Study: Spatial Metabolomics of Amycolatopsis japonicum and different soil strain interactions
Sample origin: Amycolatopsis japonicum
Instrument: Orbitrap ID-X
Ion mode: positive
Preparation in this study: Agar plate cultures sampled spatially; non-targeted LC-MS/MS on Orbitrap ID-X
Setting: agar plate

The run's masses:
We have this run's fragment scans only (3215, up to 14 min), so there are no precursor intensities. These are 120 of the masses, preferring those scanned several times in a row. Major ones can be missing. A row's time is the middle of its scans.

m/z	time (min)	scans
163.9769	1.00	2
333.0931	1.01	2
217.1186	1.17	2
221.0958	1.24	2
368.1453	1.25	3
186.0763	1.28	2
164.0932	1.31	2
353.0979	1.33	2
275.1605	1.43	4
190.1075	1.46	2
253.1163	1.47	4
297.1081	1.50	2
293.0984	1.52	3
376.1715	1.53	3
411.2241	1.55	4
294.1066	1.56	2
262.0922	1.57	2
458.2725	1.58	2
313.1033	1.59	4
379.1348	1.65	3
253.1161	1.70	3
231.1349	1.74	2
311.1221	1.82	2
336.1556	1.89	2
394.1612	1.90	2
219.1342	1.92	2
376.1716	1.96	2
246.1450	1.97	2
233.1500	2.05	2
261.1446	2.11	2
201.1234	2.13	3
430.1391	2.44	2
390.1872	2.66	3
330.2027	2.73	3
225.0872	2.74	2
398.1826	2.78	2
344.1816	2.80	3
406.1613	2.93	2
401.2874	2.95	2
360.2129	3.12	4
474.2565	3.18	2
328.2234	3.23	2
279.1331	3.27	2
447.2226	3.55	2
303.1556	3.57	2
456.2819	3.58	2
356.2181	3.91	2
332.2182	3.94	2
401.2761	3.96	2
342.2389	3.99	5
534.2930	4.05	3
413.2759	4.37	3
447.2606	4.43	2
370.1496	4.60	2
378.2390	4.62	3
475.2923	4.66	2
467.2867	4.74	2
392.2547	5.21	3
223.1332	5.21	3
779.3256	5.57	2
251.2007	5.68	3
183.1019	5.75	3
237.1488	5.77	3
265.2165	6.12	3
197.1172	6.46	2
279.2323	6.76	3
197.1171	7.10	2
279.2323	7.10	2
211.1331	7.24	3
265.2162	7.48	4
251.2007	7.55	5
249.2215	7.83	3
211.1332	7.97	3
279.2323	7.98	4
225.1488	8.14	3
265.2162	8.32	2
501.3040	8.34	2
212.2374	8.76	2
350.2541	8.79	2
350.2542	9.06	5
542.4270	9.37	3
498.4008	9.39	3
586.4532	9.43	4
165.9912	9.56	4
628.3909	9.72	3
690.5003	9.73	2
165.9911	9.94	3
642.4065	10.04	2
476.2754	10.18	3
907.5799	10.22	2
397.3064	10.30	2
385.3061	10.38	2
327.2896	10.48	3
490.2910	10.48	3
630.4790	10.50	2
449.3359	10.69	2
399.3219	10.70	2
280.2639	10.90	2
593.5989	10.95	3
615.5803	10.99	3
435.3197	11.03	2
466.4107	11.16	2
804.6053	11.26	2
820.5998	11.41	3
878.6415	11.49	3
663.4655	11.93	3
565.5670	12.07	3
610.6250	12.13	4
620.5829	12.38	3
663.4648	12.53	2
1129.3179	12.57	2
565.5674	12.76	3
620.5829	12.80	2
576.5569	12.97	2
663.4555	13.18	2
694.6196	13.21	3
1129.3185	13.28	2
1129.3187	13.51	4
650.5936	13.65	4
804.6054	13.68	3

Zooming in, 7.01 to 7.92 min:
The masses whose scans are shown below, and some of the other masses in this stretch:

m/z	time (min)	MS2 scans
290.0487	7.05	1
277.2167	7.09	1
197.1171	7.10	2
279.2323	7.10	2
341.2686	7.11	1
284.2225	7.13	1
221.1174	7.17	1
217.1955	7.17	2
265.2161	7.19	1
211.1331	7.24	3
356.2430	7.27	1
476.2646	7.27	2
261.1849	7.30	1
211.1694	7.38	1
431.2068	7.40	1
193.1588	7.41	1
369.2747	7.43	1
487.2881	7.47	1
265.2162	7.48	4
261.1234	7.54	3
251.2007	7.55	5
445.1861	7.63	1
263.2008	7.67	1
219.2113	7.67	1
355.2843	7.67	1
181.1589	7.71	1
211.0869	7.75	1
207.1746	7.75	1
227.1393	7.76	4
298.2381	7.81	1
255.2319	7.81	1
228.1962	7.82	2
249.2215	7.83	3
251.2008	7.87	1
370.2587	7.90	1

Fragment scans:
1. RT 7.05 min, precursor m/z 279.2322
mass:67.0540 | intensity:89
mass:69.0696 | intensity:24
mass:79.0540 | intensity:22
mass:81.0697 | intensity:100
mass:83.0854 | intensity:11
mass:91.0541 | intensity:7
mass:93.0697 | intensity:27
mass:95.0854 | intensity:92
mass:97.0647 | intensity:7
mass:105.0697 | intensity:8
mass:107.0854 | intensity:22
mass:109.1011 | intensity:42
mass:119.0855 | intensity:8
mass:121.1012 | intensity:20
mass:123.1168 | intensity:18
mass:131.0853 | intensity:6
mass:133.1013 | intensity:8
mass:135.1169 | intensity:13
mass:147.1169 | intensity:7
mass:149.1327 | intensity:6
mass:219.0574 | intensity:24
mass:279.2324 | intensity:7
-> Ion formula C18H31O2+; adduct and structure open. Likely class: Fatty Acyls.
Peak formulas, by exact mass: 279.2324 C18H31O2+ (precursor) | 149.1327 C11H17+ loss of C7H14O2 | 147.1169 C11H15+ loss of C7H16O2 | 135.1169 C10H15+ loss of C8H16O2 | 133.1013 C10H13+ loss of C8H18O2 | 131.0853 C10H11+ | 123.1168 C9H15+ loss of C9H16O2 | 121.1012 C9H13+ loss of C9H18O2 | 119.0855 C9H11+ loss of C9H20O2 | 109.1011 C8H13+ loss of C10H18O2 | 107.0854 C8H11+ loss of C10H20O2 | 105.0697 C8H9+ loss of C10H22O2 | 97.0647 C6H9O+ loss of C12H22O | 95.0854 C7H11+ loss of C11H20O2 | 93.0697 C7H9+ loss of C11H22O2 | 91.0541 C7H7+ loss of C11H24O2 | 83.0854 C6H11+ loss of C12H20O2 | 81.0697 C6H9+ loss of C12H22O2 | 79.0540 C6H7+ | 69.0696 C5H9+ | 67.0540 C5H7+

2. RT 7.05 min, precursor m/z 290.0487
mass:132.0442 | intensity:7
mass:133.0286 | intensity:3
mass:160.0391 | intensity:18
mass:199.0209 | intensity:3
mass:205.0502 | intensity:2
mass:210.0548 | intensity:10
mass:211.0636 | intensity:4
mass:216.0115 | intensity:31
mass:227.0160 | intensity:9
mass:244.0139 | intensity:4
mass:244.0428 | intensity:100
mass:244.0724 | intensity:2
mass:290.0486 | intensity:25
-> Likely formula C14H11NO4S ([M+H]+, ion C14H12NO4S+).
Peak formulas, by exact mass: 290.0486 C14H12NO4S+ (precursor) | 244.0428 C13H10NO2S+ loss of CH2O2 | 227.0160 C13H7O2S+ loss of CH5NO2 | 216.0115 C11H6NO2S+ loss of C3H6O2 | 210.0548 C13H8NO2+ loss of CH4O2S | 160.0391 C9H6NO2+ loss of C5H6O2S | 132.0442 C8H6NO+ loss of C6H6O3S

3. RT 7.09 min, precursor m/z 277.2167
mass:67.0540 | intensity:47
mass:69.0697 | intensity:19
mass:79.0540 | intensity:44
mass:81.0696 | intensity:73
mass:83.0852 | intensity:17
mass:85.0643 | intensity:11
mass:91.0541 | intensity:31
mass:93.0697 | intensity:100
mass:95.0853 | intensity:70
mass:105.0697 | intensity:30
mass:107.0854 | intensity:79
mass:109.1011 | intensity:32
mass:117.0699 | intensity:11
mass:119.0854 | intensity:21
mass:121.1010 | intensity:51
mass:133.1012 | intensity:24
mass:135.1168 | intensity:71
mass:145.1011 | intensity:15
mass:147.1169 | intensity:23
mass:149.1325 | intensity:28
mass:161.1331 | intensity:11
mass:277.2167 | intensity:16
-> Ion formula C18H29O2+; adduct and structure open.
Peak formulas, by exact mass: 277.2167 C18H29O2+ (precursor) | 161.1331 C12H17+ loss of C6H12O2 | 149.1325 C11H17+ loss of C7H12O2 | 147.1169 C11H15+ loss of C7H14O2 | 145.1011 C11H13+ loss of C7H16O2 | 135.1168 C10H15+ loss of C8H14O2 | 133.1012 C10H13+ loss of C8H16O2 | 121.1010 C9H13+ loss of C9H16O2 | 119.0854 C9H11+ loss of C9H18O2 | 117.0699 C9H9+ loss of C9H20O2 | 109.1011 C8H13+ loss of C10H16O2 | 107.0854 C8H11+ loss of C10H18O2 | 105.0697 C8H9+ loss of C10H20O2 | 95.0853 C7H11+ loss of C11H18O2 | 93.0697 C7H9+ loss of C11H20O2 | 91.0541 C7H7+ loss of C11H22O2 | 85.0643 C5H9O+ loss of C13H20O | 83.0852 C6H11+ loss of C12H18O2 | 81.0696 C6H9+ loss of C12H20O2 | 79.0540 C6H7+ loss of C12H22O2 | 69.0697 C5H9+ | 67.0540 C5H7+

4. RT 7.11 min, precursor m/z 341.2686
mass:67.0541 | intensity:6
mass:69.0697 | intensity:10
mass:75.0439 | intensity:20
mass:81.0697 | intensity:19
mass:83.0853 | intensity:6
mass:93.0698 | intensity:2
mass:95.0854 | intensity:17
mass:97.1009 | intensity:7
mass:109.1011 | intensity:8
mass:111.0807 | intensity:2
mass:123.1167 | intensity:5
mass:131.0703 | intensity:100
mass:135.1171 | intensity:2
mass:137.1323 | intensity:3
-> Ion formula C20H37O4+; adduct and structure open.
Peak formulas, by exact mass: 131.0703 C6H11O3+ | 123.1167 C9H15+ | 109.1011 C8H13+ | 97.1009 C7H13+ | 95.0854 C7H11+ | 83.0853 C6H11+ | 81.0697 C6H9+ | 75.0439 C3H7O2+ | 69.0697 C5H9+ | 67.0541 C5H7+

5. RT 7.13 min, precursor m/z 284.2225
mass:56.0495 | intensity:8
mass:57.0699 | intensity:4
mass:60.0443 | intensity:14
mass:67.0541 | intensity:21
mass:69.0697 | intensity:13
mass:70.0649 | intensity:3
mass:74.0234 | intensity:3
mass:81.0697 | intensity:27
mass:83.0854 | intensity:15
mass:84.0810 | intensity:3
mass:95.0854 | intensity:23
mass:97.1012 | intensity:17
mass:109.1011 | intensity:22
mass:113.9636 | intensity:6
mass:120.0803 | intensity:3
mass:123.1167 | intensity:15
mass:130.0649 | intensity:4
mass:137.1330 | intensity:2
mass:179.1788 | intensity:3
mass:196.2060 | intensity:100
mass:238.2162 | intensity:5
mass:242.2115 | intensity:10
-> Likely formula C16H29NO3 ([M+H]+, ion C16H30NO3+). Likely class: Carboxylic acids and derivatives.
Peak formulas, by exact mass: 242.2115 C14H28NO2+ loss of C2H2O | 238.2162 C15H28NO+ loss of CH2O2 | 196.2060 C13H26N+ loss of C3H4O3 | 130.0649 C9H8N+ | 123.1167 C9H15+ loss of C7H15NO3 | 109.1011 C8H13+ loss of C8H17NO3 | 97.1012 C7H13+ loss of C9H17NO3 | 95.0854 C7H11+ loss of C9H19NO3 | 83.0854 C6H11+ | 81.0697 C6H9+ | 69.0697 C5H9+ | 67.0541 C5H7+ | 60.0443 C2H6NO+ | 56.0495 C3H6N+
Structure candidates for C16H29NO3 [M+H]+, most likely first: CCCCC=CCCCCCCC(NC(C)=O)C(=O)O (in silico) 0.14 | other 0.86

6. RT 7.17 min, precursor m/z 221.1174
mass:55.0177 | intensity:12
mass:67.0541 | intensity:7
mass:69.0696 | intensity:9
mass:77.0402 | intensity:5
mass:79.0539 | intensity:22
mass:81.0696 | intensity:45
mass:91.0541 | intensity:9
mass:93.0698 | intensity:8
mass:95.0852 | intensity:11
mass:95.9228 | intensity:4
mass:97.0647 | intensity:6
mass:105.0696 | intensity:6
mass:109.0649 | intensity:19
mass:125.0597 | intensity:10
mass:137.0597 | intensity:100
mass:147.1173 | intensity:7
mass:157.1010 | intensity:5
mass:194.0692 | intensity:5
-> Ion formula C13H17O3+; adduct and structure open.
Peak formulas, by exact mass: 157.1010 C12H13+ loss of CH2O2 + H2O | 147.1173 C11H15+ loss of C2H2O3 | 137.0597 C8H9O2+ loss of C5H8O | 125.0597 C7H9O2+ loss of C6H8O | 109.0649 C7H9O+ loss of C6H8O2 | 105.0696 C8H9+ loss of C5H8O3 | 97.0647 C6H9O+ loss of C7H8O2 | 95.0852 C7H11+ loss of C6H6O3 | 93.0698 C7H9+ loss of C6H8O3 | 91.0541 C7H7+ loss of C6H10O3 | 81.0696 C6H9+ loss of C7H8O3 | 79.0539 C6H7+ loss of C7H10O3 | 69.0696 C5H9+ loss of C8H8O3 | 67.0541 C5H7+ loss of C8H10O3 | 55.0177 C3H3O+ loss of C10H14O2

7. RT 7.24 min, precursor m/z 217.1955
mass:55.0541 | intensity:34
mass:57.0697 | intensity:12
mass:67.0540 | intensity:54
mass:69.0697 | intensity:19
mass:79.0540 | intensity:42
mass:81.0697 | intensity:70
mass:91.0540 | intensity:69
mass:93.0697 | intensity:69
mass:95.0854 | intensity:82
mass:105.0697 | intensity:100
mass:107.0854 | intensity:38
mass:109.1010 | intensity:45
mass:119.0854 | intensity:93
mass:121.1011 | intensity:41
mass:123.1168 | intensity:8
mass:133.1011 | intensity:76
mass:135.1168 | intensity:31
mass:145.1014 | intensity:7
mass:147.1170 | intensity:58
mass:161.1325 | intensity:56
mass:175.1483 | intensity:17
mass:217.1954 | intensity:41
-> Ion formula C16H25+; adduct and structure open.
Peak formulas, by exact mass: 217.1954 C16H25+ (precursor) | 175.1483 C13H19+ loss of C3H6 | 161.1325 C12H17+ loss of C4H8 | 147.1170 C11H15+ loss of C5H10 | 145.1014 C11H13+ loss of C5H12 | 135.1168 C10H15+ loss of C6H10 | 133.1011 C10H13+ loss of C6H12 | 123.1168 C9H15+ loss of C7H10 | 121.1011 C9H13+ loss of C7H12 | 119.0854 C9H11+ loss of C7H14 | 109.1010 C8H13+ loss of C8H12 | 107.0854 C8H11+ loss of C8H14 | 105.0697 C8H9+ loss of C8H16 | 95.0854 C7H11+ loss of C9H14 | 93.0697 C7H9+ loss of C9H16 | 91.0540 C7H7+ loss of C9H18 | 81.0697 C6H9+ loss of C10H16 | 79.0540 C6H7+ loss of C10H18 | 69.0697 C5H9+ loss of C11H16 | 67.0540 C5H7+ loss of C11H18 | 57.0697 C4H9+ loss of C12H16 | 55.0541 C4H7+ loss of C12H18

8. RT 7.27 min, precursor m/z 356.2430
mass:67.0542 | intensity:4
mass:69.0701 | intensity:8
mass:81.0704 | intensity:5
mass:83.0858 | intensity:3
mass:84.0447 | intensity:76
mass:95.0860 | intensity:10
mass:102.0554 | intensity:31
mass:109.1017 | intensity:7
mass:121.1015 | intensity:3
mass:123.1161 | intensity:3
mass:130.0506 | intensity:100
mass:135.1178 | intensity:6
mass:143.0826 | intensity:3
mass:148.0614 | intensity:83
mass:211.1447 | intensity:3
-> Tentatively the lipid FA 14:1 amide of glutamic acid (C19H33NO5, [M+H]+).
Peak formulas, by exact mass: 130.0506 C5H8NO3+ | 109.1017 C8H13+ | 102.0554 C4H8NO2+ | 95.0860 C7H11+ | 84.0447 C4H6NO+ | 81.0704 C6H9+ | 69.0701 C5H9+

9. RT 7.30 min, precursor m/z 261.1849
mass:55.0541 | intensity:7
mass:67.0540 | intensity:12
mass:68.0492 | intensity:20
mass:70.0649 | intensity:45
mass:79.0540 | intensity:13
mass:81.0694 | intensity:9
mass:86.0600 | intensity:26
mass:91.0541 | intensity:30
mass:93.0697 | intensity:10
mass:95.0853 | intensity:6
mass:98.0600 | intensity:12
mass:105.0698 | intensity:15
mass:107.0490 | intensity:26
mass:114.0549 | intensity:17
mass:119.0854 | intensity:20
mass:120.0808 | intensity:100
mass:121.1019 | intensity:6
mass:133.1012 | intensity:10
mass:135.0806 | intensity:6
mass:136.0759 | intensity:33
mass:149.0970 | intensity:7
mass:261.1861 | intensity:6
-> By mass alone: 135.0806 C9H11O+, 133.1012 C10H13+, 119.0854 C9H11+, 107.0490 C7H7O+, 105.0698 C8H9+, 95.0853 C7H11+, 93.0697 C7H9+, 91.0541 C7H7+, 81.0694 C6H9+, 79.0540 C6H7+, 70.0649 C4H8N+, 68.0492 C4H6N+, 67.0540 C5H7+, 55.0541 C4H7+. Possible markers: 91.0541 (benzyl or tropylium), 70.0649 (proline immonium). Formula: undetermined. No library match.

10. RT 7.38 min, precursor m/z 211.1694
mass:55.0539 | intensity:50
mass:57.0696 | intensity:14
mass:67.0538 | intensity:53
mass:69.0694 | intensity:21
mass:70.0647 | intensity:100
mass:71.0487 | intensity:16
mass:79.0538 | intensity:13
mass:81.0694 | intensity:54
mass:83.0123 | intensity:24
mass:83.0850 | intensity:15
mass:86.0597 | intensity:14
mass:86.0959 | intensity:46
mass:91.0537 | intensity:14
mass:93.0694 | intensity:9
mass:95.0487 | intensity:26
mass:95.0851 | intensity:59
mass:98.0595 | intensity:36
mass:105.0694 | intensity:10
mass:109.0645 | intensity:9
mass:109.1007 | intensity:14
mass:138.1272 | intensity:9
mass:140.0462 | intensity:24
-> By mass alone: 109.1007 C8H13+, 109.0645 C7H9O+, 95.0851 C7H11+, 93.0694 C7H9+, 83.0850 C6H11+, 83.0123 C4H3O2+, 81.0694 C6H9+, 79.0538 C6H7+, 69.0694 C5H9+, 67.0538 C5H7+, 57.0696 C4H9+, 55.0539 C4H7+. Formula: undetermined. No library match.

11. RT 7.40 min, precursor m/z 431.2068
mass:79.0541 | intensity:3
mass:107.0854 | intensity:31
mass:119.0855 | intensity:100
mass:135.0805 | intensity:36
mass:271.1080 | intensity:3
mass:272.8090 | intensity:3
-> Ion formula C24H31O7+; adduct and structure open.
Peak formulas, by exact mass: 135.0805 C9H11O+ | 119.0855 C9H11+ | 107.0854 C8H11+

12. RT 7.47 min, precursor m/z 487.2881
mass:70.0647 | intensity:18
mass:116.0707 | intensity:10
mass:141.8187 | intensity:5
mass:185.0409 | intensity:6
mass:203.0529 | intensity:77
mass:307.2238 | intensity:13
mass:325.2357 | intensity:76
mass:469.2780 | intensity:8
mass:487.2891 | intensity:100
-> Losses from the precursor: H2O to 469.2780, C6H10O5 to 325.2357, C6H12O6 to 307.2238. By mass alone: 116.0707 C5H10NO2+, 70.0647 C4H8N+. Possible markers: 70.0647 (proline immonium). Formula: undetermined. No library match.

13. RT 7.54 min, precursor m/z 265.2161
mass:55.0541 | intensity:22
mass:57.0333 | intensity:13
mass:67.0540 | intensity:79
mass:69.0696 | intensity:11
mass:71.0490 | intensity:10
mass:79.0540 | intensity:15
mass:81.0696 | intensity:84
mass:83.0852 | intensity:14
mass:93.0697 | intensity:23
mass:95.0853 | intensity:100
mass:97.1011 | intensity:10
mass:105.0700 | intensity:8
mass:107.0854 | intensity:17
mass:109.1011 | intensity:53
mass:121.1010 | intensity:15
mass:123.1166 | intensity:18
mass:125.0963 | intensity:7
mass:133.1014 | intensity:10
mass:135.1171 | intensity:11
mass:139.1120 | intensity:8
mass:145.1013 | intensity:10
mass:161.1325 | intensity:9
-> Ion formula C17H29O2+; adduct and structure open.
Peak formulas, by exact mass: 161.1325 C12H17+ loss of C5H12O2 | 145.1013 C11H13+ | 139.1120 C9H15O+ loss of C8H14O | 135.1171 C10H15+ loss of C7H14O2 | 133.1014 C10H13+ loss of C7H16O2 | 125.0963 C8H13O+ loss of C9H16O | 123.1166 C9H15+ loss of C8H14O2 | 121.1010 C9H13+ loss of C8H16O2 | 109.1011 C8H13+ loss of C9H16O2 | 107.0854 C8H11+ loss of C9H18O2 | 105.0700 C8H9+ loss of C9H20O2 | 97.1011 C7H13+ loss of C10H16O2 | 95.0853 C7H11+ loss of C10H18O2 | 93.0697 C7H9+ loss of C10H20O2 | 83.0852 C6H11+ loss of C11H18O2 | 81.0696 C6H9+ loss of C11H20O2 | 79.0540 C6H7+ loss of C11H22O2 | 71.0490 C4H7O+ loss of C13H22O | 69.0696 C5H9+ loss of C12H20O2 | 67.0540 C5H7+ loss of C12H22O2 | 57.0333 C3H5O+ | 55.0541 C4H7+

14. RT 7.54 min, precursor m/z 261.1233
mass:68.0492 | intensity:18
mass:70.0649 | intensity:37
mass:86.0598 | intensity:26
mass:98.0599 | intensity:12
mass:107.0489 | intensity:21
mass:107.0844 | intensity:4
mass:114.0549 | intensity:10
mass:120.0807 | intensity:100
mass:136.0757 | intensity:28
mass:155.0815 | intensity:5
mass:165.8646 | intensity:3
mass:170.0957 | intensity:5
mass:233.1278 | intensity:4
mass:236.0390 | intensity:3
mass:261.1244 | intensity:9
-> Ion formula C14H17N2O3+; adduct and structure open. Likely class: Carboxylic acids and derivatives.
Peak formulas, by exact mass: 261.1244 C14H17N2O3+ (precursor) | 233.1278 C13H17N2O2+ loss of CO | 170.0957 C12H12N+ loss of C2H5NO3 | 155.0815 C7H11N2O2+ loss of C7H6O | 136.0757 C8H10NO+ loss of C6H7NO2 | 120.0807 C8H10N+ loss of C6H7NO3 | 114.0549 C5H8NO2+ loss of C9H9NO | 107.0489 C7H7O+ loss of C7H10N2O2 | 98.0599 C5H8NO+ loss of C9H9NO2 | 86.0598 C4H8NO+ loss of C10H9NO2 | 70.0649 C4H8N+ loss of C10H9NO3 | 68.0492 C4H6N+ loss of C10H11NO3

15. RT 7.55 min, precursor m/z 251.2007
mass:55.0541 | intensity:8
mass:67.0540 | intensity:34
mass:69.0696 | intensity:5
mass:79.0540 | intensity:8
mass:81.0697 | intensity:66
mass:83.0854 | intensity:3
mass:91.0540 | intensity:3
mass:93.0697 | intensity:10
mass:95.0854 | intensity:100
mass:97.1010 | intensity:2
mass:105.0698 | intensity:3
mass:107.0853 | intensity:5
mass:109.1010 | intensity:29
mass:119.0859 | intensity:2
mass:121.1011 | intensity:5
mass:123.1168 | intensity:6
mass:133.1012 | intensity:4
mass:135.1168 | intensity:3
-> Ion formula C16H27O2+; adduct and structure open. Likely class: Fatty Acyls.
Peak formulas, by exact mass: 123.1168 C9H15+ loss of C7H12O2 | 121.1011 C9H13+ loss of C7H14O2 | 109.1010 C8H13+ loss of C8H14O2 | 107.0853 C8H11+ loss of C8H16O2 | 95.0854 C7H11+ loss of C9H16O2 | 93.0697 C7H9+ loss of C9H18O2 | 81.0697 C6H9+ loss of C10H18O2 | 79.0540 C6H7+ loss of C10H20O2 | 69.0696 C5H9+ loss of C11H18O2 | 67.0540 C5H7+ loss of C11H20O2 | 55.0541 C4H7+ loss of C12H20O2

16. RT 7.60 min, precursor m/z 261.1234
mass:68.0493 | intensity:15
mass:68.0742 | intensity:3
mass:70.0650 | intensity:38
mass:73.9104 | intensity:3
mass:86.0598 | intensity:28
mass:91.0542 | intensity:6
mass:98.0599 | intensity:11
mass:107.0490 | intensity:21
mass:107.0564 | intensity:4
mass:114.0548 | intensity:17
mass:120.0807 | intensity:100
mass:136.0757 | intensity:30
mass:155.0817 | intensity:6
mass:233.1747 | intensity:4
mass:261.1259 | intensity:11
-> Ion formula C14H17N2O3+; adduct and structure open. Likely class: Carboxylic acids and derivatives.
Peak formulas, by exact mass: 261.1259 C14H17N2O3+ (precursor) | 155.0817 C7H11N2O2+ loss of C7H6O | 136.0757 C8H10NO+ loss of C6H7NO2 | 120.0807 C8H10N+ loss of C6H7NO3 | 114.0548 C5H8NO2+ loss of C9H9NO | 107.0490 C7H7O+ loss of C7H10N2O2 | 98.0599 C5H8NO+ loss of C9H9NO2 | 91.0542 C7H7+ loss of C7H10N2O3 | 86.0598 C4H8NO+ loss of C10H9NO2 | 70.0650 C4H8N+ loss of C10H9NO3 | 68.0493 C4H6N+ loss of C10H11NO3

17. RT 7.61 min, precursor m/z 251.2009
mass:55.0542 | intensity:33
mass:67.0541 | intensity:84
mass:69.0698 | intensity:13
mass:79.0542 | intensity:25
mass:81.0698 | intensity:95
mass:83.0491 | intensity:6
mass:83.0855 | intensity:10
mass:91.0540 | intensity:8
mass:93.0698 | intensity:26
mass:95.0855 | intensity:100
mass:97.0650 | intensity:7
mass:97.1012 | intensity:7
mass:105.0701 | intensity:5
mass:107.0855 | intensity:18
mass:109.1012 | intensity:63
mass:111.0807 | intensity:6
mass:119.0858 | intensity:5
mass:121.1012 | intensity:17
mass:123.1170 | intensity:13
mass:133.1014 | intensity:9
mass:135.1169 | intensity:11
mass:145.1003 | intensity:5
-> Ion formula C16H27O2+; adduct and structure open. Likely class: Fatty Acyls.
Peak formulas, by exact mass: 135.1169 C10H15+ loss of C6H12O2 | 133.1014 C10H13+ loss of C6H14O2 | 123.1170 C9H15+ loss of C7H12O2 | 121.1012 C9H13+ loss of C7H14O2 | 119.0858 C9H11+ loss of C7H16O2 | 111.0807 C7H11O+ loss of C9H16O | 109.1012 C8H13+ loss of C8H14O2 | 107.0855 C8H11+ loss of C8H16O2 | 105.0701 C8H9+ loss of C8H18O2 | 97.1012 C7H13+ loss of C9H14O2 | 97.0650 C6H9O+ loss of C10H18O | 95.0855 C7H11+ loss of C9H16O2 | 93.0698 C7H9+ loss of C9H18O2 | 91.0540 C7H7+ loss of C9H20O2 | 83.0855 C6H11+ loss of C10H16O2 | 83.0491 C5H7O+ loss of C11H20O | 81.0698 C6H9+ loss of C10H18O2 | 79.0542 C6H7+ loss of C10H20O2 | 69.0698 C5H9+ loss of C11H18O2 | 67.0541 C5H7+ loss of C11H20O2 | 55.0542 C4H7+ loss of C12H20O2

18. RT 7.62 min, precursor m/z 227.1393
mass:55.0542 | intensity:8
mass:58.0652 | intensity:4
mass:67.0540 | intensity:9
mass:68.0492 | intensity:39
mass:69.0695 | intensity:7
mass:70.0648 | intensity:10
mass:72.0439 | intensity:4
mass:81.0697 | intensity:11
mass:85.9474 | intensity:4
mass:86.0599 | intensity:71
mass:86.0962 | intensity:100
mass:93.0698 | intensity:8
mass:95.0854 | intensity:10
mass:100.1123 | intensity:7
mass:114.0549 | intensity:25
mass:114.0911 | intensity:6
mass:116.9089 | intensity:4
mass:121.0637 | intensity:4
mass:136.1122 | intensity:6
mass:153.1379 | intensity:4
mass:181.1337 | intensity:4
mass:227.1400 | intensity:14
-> Formula C11H18N2O3, ion [M+H]+. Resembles cyclo(L-Leu-L-4-Hyp) (CC(C)CC1NC(=O)C2CC(O)CN2C1=O) but not peak for peak; possibly an isomer.
Peak formulas, by exact mass: 227.1400 C11H19N2O3+ (precursor) | 181.1337 C10H17N2O+ loss of CH2O2 | 153.1379 C9H17N2+ loss of C2H2O3 | 136.1122 C9H14N+ loss of C2H5NO3 | 114.0911 C6H12NO+ loss of C5H7NO2 | 114.0549 C5H8NO2+ loss of C6H11NO | 93.0698 C7H9+ loss of C4H10N2O3 | 86.0962 C5H12N+ loss of C6H7NO3 | 86.0599 C4H8NO+ loss of C7H11NO2 | 81.0697 C6H9+ loss of C5H10N2O3 | 72.0439 C3H6NO+ loss of C8H13NO2 | 70.0648 C4H8N+ loss of C7H11NO3 | 69.0695 C5H9+ loss of C6H10N2O3 | 68.0492 C4H6N+ loss of C7H13NO3 | 67.0540 C5H7+ loss of C6H12N2O3 | 58.0652 C3H8N+ loss of C8H11NO3

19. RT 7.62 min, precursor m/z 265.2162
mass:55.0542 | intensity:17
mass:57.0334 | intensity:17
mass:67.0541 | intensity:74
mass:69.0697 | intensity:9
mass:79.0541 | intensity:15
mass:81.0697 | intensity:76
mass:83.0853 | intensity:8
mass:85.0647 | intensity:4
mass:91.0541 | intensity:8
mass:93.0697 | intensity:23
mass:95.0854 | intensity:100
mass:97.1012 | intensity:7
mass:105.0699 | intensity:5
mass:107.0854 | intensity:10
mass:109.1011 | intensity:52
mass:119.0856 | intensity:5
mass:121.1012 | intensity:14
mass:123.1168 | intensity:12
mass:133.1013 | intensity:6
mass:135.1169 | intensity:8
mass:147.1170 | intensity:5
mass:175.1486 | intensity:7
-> Ion formula C17H29O2+; adduct and structure open. Likely class: Fatty Acyls.
Peak formulas, by exact mass: 175.1486 C13H19+ loss of C4H10O2 | 147.1170 C11H15+ loss of C6H14O2 | 135.1169 C10H15+ loss of C7H14O2 | 133.1013 C10H13+ loss of C7H16O2 | 123.1168 C9H15+ loss of C8H14O2 | 121.1012 C9H13+ loss of C8H16O2 | 119.0856 C9H11+ loss of C8H18O2 | 109.1011 C8H13+ loss of C9H16O2 | 107.0854 C8H11+ loss of C9H18O2 | 105.0699 C8H9+ loss of C9H20O2 | 97.1012 C7H13+ loss of C10H16O2 | 95.0854 C7H11+ loss of C10H18O2 | 93.0697 C7H9+ loss of C10H20O2 | 91.0541 C7H7+ loss of C10H22O2 | 83.0853 C6H11+ loss of C11H18O2 | 81.0697 C6H9+ loss of C11H20O2 | 79.0541 C6H7+ loss of C11H22O2 | 69.0697 C5H9+ loss of C12H20O2 | 67.0541 C5H7+ loss of C12H22O2 | 57.0334 C3H5O+ | 55.0542 C4H7+

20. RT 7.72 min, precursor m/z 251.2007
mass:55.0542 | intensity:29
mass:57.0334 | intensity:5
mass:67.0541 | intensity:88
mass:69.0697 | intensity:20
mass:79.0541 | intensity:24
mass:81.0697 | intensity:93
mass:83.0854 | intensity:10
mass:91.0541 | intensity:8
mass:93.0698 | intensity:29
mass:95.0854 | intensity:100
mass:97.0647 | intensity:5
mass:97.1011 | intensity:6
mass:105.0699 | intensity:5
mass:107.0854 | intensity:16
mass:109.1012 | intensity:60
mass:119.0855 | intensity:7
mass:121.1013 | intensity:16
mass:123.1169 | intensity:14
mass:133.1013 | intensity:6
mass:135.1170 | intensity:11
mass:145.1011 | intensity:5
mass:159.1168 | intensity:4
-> Ion formula C16H27O2+; adduct and structure open.
Peak formulas, by exact mass: 135.1170 C10H15+ loss of C6H12O2 | 133.1013 C10H13+ loss of C6H14O2 | 123.1169 C9H15+ loss of C7H12O2 | 121.1013 C9H13+ loss of C7H14O2 | 119.0855 C9H11+ loss of C7H16O2 | 109.1012 C8H13+ loss of C8H14O2 | 107.0854 C8H11+ loss of C8H16O2 | 105.0699 C8H9+ loss of C8H18O2 | 97.1011 C7H13+ loss of C9H14O2 | 97.0647 C6H9O+ loss of C10H18O | 95.0854 C7H11+ loss of C9H16O2 | 93.0698 C7H9+ loss of C9H18O2 | 91.0541 C7H7+ loss of C9H20O2 | 83.0854 C6H11+ loss of C10H16O2 | 81.0697 C6H9+ loss of C10H18O2 | 79.0541 C6H7+ loss of C10H20O2 | 69.0697 C5H9+ loss of C11H18O2 | 67.0541 C5H7+ loss of C11H20O2 | 57.0334 C3H5O+ loss of C13H22O | 55.0542 C4H7+ loss of C12H20O2

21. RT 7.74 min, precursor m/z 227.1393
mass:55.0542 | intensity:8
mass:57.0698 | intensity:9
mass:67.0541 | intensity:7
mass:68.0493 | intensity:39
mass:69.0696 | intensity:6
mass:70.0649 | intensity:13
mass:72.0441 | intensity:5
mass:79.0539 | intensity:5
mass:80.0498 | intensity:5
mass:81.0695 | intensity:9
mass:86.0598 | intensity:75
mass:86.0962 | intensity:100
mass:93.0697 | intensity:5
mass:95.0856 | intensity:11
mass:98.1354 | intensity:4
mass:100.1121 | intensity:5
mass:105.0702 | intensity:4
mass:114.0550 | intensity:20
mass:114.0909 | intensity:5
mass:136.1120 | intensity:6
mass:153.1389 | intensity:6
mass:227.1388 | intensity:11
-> [M+H]+ of C11H18N2O3. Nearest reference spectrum cyclo(L-Leu-L-4-Hyp), CC(C)CC1NC(=O)C2CC(O)CN2C1=O; the fit is partial, so an isomer is as likely. Belongs to Carboxylic acids and derivatives.
Peak formulas, by exact mass: 227.1388 C11H19N2O3+ (precursor) | 153.1389 C9H17N2+ loss of C2H2O3 | 136.1120 C9H14N+ loss of C2H5NO3 | 114.0909 C6H12NO+ loss of C5H7NO2 | 114.0550 C5H8NO2+ loss of C6H11NO | 93.0697 C7H9+ loss of C4H10N2O3 | 86.0962 C5H12N+ loss of C6H7NO3 | 86.0598 C4H8NO+ loss of C7H11NO2 | 81.0695 C6H9+ loss of C5H10N2O3 | 80.0498 C5H6N+ loss of C6H13NO3 | 72.0441 C3H6NO+ loss of C8H13NO2 | 70.0649 C4H8N+ loss of C7H11NO3 | 69.0696 C5H9+ loss of C6H10N2O3 | 68.0493 C4H6N+ loss of C7H13NO3 | 67.0541 C5H7+ loss of C6H12N2O3

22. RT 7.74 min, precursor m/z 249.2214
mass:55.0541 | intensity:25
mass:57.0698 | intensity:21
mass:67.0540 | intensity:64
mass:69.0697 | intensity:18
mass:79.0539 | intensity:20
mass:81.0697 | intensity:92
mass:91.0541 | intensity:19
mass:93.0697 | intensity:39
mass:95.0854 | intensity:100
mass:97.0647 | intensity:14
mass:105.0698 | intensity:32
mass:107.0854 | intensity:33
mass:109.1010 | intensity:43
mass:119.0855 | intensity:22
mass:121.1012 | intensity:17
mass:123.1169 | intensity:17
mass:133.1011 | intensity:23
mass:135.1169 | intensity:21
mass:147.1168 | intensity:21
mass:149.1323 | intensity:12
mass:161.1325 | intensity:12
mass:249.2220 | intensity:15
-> Ion formula C17H29O+; adduct and structure open.
Peak formulas, by exact mass: 249.2220 C17H29O+ (precursor) | 161.1325 C12H17+ loss of C5H12O | 149.1323 C11H17+ loss of C6H12O | 147.1168 C11H15+ loss of C6H14O | 135.1169 C10H15+ loss of C7H14O | 133.1011 C10H13+ loss of C7H16O | 123.1169 C9H15+ loss of C8H14O | 121.1012 C9H13+ loss of C8H16O | 119.0855 C9H11+ loss of C8H18O | 109.1010 C8H13+ loss of C9H16O | 107.0854 C8H11+ loss of C9H18O | 105.0698 C8H9+ loss of C9H20O | 97.0647 C6H9O+ loss of C11H20 | 95.0854 C7H11+ loss of C10H18O | 93.0697 C7H9+ loss of C10H20O | 91.0541 C7H7+ loss of C10H22O | 81.0697 C6H9+ loss of C11H20O | 79.0539 C6H7+ loss of C11H22O | 69.0697 C5H9+ loss of C12H20O | 67.0540 C5H7+ loss of C12H22O | 57.0698 C4H9+ loss of C13H20O | 55.0541 C4H7+ loss of C13H22O

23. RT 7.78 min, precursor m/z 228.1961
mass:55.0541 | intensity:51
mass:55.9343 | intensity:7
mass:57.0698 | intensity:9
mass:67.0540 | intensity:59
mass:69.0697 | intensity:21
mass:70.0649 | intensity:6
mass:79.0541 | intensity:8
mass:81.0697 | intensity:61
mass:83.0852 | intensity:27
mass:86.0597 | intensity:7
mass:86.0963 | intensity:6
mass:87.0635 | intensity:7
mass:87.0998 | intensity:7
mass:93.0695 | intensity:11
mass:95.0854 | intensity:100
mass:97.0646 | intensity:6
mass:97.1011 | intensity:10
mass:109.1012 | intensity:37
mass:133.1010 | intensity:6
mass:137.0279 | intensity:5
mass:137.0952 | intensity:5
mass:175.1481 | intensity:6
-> Ion formula C13H26NO2+; adduct and structure open.
Peak formulas, by exact mass: 175.1481 C13H19+ loss of 2 H2O + NH3 | 133.1010 C10H13+ | 109.1012 C8H13+ loss of C5H13NO2 | 97.1011 C7H13+ loss of C6H13NO2 | 97.0646 C6H9O+ loss of C7H17NO | 95.0854 C7H11+ loss of C6H15NO2 | 93.0695 C7H9+ | 86.0963 C5H12N+ loss of C8H14O2 | 86.0597 C4H8NO+ loss of C9H18O | 83.0852 C6H11+ loss of C7H15NO2 | 81.0697 C6H9+ loss of C7H17NO2 | 79.0541 C6H7+ | 70.0649 C4H8N+ loss of C9H18O2 | 69.0697 C5H9+ loss of C8H17NO2 | 67.0540 C5H7+ loss of C8H19NO2 | 57.0698 C4H9+ loss of C9H17NO2 | 55.0541 C4H7+ loss of C9H19NO2

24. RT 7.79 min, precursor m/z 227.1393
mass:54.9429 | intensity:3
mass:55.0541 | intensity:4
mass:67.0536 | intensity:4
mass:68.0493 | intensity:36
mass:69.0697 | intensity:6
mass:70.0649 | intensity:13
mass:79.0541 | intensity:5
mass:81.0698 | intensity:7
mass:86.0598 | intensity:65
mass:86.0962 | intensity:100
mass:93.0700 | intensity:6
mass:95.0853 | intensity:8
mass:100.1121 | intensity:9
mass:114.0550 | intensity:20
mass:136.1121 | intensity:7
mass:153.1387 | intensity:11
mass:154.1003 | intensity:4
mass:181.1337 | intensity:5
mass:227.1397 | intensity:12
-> Tentative: cyclo(L-Leu-L-4-Hyp) (C11H18N2O3, [M+H]+), CC(C)CC1NC(=O)C2CC(O)CN2C1=O, or a close isomer. (Organic acids and derivatives > Carboxylic acids and derivatives).
Peak formulas, by exact mass: 227.1397 C11H19N2O3+ (precursor) | 181.1337 C10H17N2O+ loss of CH2O2 | 153.1387 C9H17N2+ loss of C2H2O3 | 136.1121 C9H14N+ loss of C2H5NO3 | 114.0550 C5H8NO2+ loss of C6H11NO | 86.0962 C5H12N+ loss of C6H7NO3 | 86.0598 C4H8NO+ loss of C7H11NO2 | 68.0493 C4H6N+ loss of C7H13NO3

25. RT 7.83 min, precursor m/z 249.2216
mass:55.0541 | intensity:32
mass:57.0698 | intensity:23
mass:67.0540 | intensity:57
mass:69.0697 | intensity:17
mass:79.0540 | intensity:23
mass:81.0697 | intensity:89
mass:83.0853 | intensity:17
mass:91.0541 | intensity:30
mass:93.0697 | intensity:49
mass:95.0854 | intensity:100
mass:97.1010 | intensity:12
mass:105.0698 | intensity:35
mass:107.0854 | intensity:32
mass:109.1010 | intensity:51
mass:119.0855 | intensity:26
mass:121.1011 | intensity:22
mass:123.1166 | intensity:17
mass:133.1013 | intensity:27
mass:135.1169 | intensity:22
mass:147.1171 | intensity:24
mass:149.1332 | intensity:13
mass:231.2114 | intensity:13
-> Ion formula C17H29O+; adduct and structure open.
Peak formulas, by exact mass: 231.2114 C17H27+ loss of H2O | 149.1332 C11H17+ loss of C6H12O | 147.1171 C11H15+ loss of C6H14O | 135.1169 C10H15+ loss of C7H14O | 133.1013 C10H13+ loss of C7H16O | 123.1166 C9H15+ loss of C8H14O | 121.1011 C9H13+ loss of C8H16O | 119.0855 C9H11+ loss of C8H18O | 109.1010 C8H13+ loss of C9H16O | 107.0854 C8H11+ loss of C9H18O | 105.0698 C8H9+ loss of C9H20O | 97.1010 C7H13+ loss of C10H16O | 95.0854 C7H11+ loss of C10H18O | 93.0697 C7H9+ loss of C10H20O | 91.0541 C7H7+ loss of C10H22O | 83.0853 C6H11+ loss of C11H18O | 81.0697 C6H9+ loss of C11H20O | 79.0540 C6H7+ loss of C11H22O | 69.0697 C5H9+ loss of C12H20O | 67.0540 C5H7+ loss of C12H22O | 57.0698 C4H9+ loss of C13H20O | 55.0541 C4H7+ loss of C13H22O

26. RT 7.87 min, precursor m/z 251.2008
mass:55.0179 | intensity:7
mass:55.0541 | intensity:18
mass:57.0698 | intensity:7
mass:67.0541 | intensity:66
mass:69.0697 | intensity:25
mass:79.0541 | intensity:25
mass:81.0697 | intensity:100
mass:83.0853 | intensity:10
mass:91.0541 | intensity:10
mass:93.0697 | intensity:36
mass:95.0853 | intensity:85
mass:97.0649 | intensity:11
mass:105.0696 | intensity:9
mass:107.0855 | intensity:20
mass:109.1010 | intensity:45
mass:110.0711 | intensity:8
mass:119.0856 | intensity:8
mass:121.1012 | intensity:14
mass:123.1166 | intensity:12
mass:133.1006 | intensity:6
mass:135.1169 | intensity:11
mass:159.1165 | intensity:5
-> Ion formula C16H27O2+; adduct and structure open. Likely class: Fatty Acyls.
Peak formulas, by exact mass: 135.1169 C10H15+ loss of C6H12O2 | 133.1006 C10H13+ loss of C6H14O2 | 123.1166 C9H15+ loss of C7H12O2 | 121.1012 C9H13+ loss of C7H14O2 | 119.0856 C9H11+ loss of C7H16O2 | 109.1010 C8H13+ loss of C8H14O2 | 107.0855 C8H11+ loss of C8H16O2 | 105.0696 C8H9+ loss of C8H18O2 | 97.0649 C6H9O+ loss of C10H18O | 95.0853 C7H11+ loss of C9H16O2 | 93.0697 C7H9+ loss of C9H18O2 | 91.0541 C7H7+ loss of C9H20O2 | 83.0853 C6H11+ loss of C10H16O2 | 81.0697 C6H9+ loss of C10H18O2 | 79.0541 C6H7+ loss of C10H20O2 | 69.0697 C5H9+ loss of C11H18O2 | 67.0541 C5H7+ loss of C11H20O2 | 57.0698 C4H9+ loss of C12H18O2 | 55.0541 C4H7+ loss of C12H20O2 | 55.0179 C3H3O+ loss of C13H24O

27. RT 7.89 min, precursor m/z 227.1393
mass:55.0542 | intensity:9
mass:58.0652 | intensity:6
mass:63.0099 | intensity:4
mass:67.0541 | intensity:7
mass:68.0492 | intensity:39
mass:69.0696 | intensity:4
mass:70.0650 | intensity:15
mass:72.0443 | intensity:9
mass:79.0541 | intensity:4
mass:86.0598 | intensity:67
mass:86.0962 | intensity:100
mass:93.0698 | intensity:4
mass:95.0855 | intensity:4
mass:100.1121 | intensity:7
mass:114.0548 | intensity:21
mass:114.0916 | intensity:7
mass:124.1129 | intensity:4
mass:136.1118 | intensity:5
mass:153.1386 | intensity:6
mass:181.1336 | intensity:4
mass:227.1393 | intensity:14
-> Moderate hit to cyclo(L-Leu-L-4-Hyp), CC(C)CC1NC(=O)C2CC(O)CN2C1=O; C11H18N2O3 as [M+H]+. The formula is firmer than the structure.
Peak formulas, by exact mass: 227.1393 C11H19N2O3+ (precursor) | 181.1336 C10H17N2O+ loss of CH2O2 | 153.1386 C9H17N2+ loss of C2H2O3 | 136.1118 C9H14N+ loss of C2H5NO3 | 124.1129 C8H14N+ loss of C3H5NO3 | 114.0916 C6H12NO+ loss of C5H7NO2 | 114.0548 C5H8NO2+ loss of C6H11NO | 93.0698 C7H9+ loss of C4H10N2O3 | 86.0962 C5H12N+ loss of C6H7NO3 | 86.0598 C4H8NO+ loss of C7H11NO2 | 72.0443 C3H6NO+ loss of C8H13NO2 | 70.0650 C4H8N+ loss of C7H11NO3 | 69.0696 C5H9+ loss of C6H10N2O3 | 68.0492 C4H6N+ loss of C7H13NO3 | 67.0541 C5H7+ loss of C6H12N2O3 | 58.0652 C3H8N+ loss of C8H11NO3

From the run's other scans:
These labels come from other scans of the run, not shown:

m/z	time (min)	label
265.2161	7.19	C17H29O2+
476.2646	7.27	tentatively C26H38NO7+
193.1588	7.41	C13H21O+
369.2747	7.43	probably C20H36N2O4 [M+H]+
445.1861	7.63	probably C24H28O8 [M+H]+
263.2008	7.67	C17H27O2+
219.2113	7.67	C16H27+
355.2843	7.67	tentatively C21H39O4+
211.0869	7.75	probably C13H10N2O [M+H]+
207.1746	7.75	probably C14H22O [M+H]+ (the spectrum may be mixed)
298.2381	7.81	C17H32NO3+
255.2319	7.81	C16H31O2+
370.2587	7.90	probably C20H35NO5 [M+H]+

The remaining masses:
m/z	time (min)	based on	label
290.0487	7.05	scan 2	probably C14H11NO4S [M+H]+
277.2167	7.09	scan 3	C18H29O2+
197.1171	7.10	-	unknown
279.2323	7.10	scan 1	C18H31O2+
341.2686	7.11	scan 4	C20H37O4+
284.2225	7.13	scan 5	probably C16H29NO3 [M+H]+
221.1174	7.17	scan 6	C13H17O3+
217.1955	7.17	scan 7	C16H25+
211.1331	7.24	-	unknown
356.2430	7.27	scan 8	tentatively FA 14:1 amide of glutamic acid, C19H33NO5 [M+H]+
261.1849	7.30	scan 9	unknown
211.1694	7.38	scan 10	unknown
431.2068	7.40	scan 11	C24H31O7+
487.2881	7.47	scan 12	unknown
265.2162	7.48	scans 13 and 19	C17H29O2+
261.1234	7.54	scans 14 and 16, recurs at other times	C14H17N2O3+ (perhaps background, or a peak's tail)
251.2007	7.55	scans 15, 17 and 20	C16H27O2+
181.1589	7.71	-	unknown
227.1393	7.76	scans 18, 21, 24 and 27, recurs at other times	tentatively cyclo(L-Leu-L-4-Hyp) or an isomer, C11H18N2O3 [M+H]+ (perhaps background, or a peak's tail)
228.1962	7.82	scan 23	C13H26NO2+
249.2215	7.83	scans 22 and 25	C17H29O+
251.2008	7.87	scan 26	C16H27O2+